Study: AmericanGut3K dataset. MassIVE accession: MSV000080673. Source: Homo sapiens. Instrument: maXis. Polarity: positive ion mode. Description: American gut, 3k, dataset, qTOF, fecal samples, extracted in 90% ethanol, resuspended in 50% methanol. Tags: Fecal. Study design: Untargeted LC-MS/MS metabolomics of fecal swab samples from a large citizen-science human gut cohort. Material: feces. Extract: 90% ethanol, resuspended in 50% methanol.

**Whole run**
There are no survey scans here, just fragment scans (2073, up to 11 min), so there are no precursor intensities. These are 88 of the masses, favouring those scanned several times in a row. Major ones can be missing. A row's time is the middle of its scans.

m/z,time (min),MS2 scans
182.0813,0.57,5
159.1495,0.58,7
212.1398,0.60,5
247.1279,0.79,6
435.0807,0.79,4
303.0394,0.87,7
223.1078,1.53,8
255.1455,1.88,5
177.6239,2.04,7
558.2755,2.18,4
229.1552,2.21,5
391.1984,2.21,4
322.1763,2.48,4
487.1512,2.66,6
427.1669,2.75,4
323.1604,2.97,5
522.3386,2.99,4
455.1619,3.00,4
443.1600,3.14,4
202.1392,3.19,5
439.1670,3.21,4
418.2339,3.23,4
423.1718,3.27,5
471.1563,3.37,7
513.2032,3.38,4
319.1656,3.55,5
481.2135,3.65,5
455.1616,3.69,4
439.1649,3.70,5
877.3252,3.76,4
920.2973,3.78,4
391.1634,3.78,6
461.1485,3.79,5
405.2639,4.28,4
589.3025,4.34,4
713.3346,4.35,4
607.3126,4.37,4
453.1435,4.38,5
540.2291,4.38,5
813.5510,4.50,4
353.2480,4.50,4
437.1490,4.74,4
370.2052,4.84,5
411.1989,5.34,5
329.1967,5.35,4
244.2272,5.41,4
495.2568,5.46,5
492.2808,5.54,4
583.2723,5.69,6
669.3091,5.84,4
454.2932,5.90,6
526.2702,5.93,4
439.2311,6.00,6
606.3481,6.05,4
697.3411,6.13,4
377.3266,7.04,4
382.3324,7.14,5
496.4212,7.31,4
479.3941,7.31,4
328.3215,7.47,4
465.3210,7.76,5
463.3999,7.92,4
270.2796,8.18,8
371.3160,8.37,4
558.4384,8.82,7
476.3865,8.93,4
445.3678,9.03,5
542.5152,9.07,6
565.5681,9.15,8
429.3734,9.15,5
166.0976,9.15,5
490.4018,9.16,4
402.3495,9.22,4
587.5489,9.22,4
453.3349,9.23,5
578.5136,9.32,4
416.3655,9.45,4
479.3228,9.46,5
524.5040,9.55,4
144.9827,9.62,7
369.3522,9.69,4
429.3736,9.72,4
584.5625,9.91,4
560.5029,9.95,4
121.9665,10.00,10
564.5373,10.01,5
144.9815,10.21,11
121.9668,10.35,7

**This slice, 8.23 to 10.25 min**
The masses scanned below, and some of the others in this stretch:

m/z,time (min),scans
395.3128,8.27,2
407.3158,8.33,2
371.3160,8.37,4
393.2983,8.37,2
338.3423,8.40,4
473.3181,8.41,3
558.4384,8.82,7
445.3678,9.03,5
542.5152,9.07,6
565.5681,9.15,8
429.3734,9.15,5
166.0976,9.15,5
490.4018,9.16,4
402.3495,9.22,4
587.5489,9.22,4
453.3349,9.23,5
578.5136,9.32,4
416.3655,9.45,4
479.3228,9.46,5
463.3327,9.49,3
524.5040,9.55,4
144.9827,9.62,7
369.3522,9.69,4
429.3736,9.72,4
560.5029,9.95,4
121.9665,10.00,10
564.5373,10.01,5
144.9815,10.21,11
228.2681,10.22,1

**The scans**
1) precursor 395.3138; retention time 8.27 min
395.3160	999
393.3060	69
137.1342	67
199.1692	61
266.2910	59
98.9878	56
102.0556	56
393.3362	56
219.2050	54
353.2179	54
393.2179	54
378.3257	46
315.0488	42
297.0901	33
Ion formula probably C24H43O4+. A better scan would help confirm this.

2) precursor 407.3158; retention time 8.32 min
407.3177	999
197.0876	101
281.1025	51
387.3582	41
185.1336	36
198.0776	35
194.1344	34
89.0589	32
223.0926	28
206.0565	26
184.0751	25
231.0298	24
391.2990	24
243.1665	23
Composition C25H43O4+; not identified further. A better scan would help confirm this.

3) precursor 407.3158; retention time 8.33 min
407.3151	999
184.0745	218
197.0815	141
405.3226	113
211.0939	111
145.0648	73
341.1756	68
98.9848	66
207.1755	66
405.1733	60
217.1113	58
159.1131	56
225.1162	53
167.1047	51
Low-mass fragments fit 159.1131 C7H15N2O2+. Formula: undetermined. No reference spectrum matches.

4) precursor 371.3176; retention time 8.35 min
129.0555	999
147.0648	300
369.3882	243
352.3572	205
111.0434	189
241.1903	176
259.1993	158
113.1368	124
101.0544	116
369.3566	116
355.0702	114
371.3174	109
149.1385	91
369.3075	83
Composition C22H43O4+; not identified further. A better scan would help confirm this.
Fragment ions: 111.0434: C6H7O2+; 129.0555: C6H9O3+; 147.0648: C6H11O4+; 371.3174: C22H43O4+ (precursor)

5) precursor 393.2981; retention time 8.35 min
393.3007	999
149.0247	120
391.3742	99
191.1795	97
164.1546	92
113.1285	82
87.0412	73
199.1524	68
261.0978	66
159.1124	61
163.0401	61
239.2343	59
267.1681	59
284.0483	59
Ion formula probably C24H41O4+. A better scan would help confirm this.

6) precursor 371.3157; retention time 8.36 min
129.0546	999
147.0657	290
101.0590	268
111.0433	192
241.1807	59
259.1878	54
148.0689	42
Tentatively Di(2-ethylhexyl) adipate, CCCCC(CC)COC(=O)CCCCC(=O)OCC(CC)CCCC (C22H42O4, [M+H]+). A better scan would help confirm this.
Fragment ions: 101.0590: C5H9O2+; 111.0433: C6H7O2+; 129.0546: C6H9O3+; 147.0657: C6H11O4+; 241.1807: C14H25O3+
Structure candidates for C22H42O4 [M+H]+, most likely first: Di(2-ethylhexyl) adipate, CCCCC(CC)COC(=O)CCCCC(=O)OCC(CC)CCCC 52%; Dioctyl adipate, CCCCCCCCOC(=O)CCCCC(=O)OCCCCCCCC 7%; dioctan-2-yl hexanedioate, CCCCCCC(C)OC(=O)CCCCC(=O)OC(C)CCCCCC 3%; other 38%

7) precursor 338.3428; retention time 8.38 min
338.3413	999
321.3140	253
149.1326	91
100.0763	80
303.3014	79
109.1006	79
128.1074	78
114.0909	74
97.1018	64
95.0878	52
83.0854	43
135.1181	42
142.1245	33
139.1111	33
Probably FA 22:1 amide, C22H43NO, as [M+H]+.
Fragment ions: 83.0854: C6H11+; 97.1018: C7H13+; 100.0763: C5H10NO+; 109.1006: C8H13+; 114.0909: C6H12NO+; 128.1074: C7H14NO+; 139.1111: C9H15O+; 149.1326: C11H17+; 321.3140: C22H41O+; 338.3413: C22H44NO+ (precursor)

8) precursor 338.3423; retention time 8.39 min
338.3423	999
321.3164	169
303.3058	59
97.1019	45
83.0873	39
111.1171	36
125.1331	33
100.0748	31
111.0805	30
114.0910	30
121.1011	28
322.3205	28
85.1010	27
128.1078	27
Tentatively the lipid FA 22:1 amide (C22H43NO, [M+H]+).
Fragment ions: 85.1010: C6H13+; 97.1019: C7H13+; 111.0805: C7H11O+; 111.1171: C8H15+; 114.0910: C6H12NO+; 121.1011: C9H13+; 125.1331: C9H17+; 128.1078: C7H14NO+; 303.3058: C22H39+; 321.3164: C22H41O+; 338.3423: C22H44NO+ (precursor)

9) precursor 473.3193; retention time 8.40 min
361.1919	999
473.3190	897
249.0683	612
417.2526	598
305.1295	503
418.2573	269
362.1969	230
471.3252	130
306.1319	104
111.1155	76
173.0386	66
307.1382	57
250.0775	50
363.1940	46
Likely formula C29H45O3P ([M+H]+, ion C29H46O3P+). A better scan would help confirm this.
Fragment ions: 249.0683: C13H14O3P+; 305.1295: C17H22O3P+; 361.1919: C21H30O3P+; 473.3190: C29H46O3P+ (precursor)
Structure candidates for C29H45O3P [M+H]+, most likely first: bis(2,4-ditert-butylphenyl) methyl phosphite, COP(Oc1ccc(C(C)(C)C)cc1C(C)(C)C)Oc1ccc(C(C)(C)C)cc1C(C)(C)C 24%; CC(C)(C)c1ccc(OP(C)(=O)Oc2ccc(C(C)(C)C)cc2C(C)(C)C)c(C(C)(C)C)c1 7%; Cc1cc(C(C)(C)C)c(OP(O)Oc2ccc(C(C)(C)C)cc2C(C)(C)C)c(C(C)(C)C)c1 3%; other 66%

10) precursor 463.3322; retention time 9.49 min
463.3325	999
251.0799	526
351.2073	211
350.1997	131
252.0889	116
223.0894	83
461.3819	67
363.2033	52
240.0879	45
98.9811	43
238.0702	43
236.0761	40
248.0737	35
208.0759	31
Ion formula probably C30H43N2O2+.

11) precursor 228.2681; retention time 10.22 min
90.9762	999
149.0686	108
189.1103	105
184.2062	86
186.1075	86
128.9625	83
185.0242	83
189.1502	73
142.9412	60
Ion formula probably C15H34N+. Much of the strong signal is not assigned to this ion.

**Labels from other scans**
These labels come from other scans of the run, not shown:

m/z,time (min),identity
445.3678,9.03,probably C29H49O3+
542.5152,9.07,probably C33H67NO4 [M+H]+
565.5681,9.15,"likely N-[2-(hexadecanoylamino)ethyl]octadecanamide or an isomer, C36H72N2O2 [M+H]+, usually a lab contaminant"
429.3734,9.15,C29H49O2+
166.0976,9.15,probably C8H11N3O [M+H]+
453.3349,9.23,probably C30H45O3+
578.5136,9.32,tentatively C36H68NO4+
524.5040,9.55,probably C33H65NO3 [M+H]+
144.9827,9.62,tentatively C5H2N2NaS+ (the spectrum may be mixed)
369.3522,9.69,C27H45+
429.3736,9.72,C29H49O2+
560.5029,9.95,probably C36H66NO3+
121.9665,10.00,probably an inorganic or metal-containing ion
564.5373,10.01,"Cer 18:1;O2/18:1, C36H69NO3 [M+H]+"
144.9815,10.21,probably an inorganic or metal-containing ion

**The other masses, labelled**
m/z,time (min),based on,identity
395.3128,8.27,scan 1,tentatively C24H43O4+
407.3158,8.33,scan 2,probably C25H43O4+
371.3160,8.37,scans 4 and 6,"tentatively Di(2-ethylhexyl) adipate, C22H42O4 [M+H]+, usually a lab contaminant"
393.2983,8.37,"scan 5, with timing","tentatively C24H41O4+, though it may just be [M+Na]+ of the molecule that gives 371.3160 (tentatively Di(2-ethylhexyl) adipate), usually a lab contaminant"
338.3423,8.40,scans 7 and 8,"likely FA 22:1 amide, C22H43NO [M+H]+, usually a lab contaminant"
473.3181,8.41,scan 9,probably C29H45O3P [M+H]+
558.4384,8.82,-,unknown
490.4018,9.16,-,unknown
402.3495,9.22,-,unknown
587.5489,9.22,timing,"probably [M+Na]+ of the molecule that gives 565.5681 (likely N-[2-(hexadecanoylamino)ethyl]octadecanamide or an isomer), usually a lab contaminant"
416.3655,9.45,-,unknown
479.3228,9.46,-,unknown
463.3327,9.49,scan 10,tentatively C30H43N2O2+
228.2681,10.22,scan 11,tentatively C15H34N+ (the spectrum may be mixed)

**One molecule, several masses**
- At 9.15 min, 2 masses probably come from one molecule, likely N-[2-(hexadecanoylamino)ethyl]octadecanamide or an isomer (C36H72N2O2), usually a lab contaminant: 565.5681 [M+H]+ and 587.5489 [M+Na]+.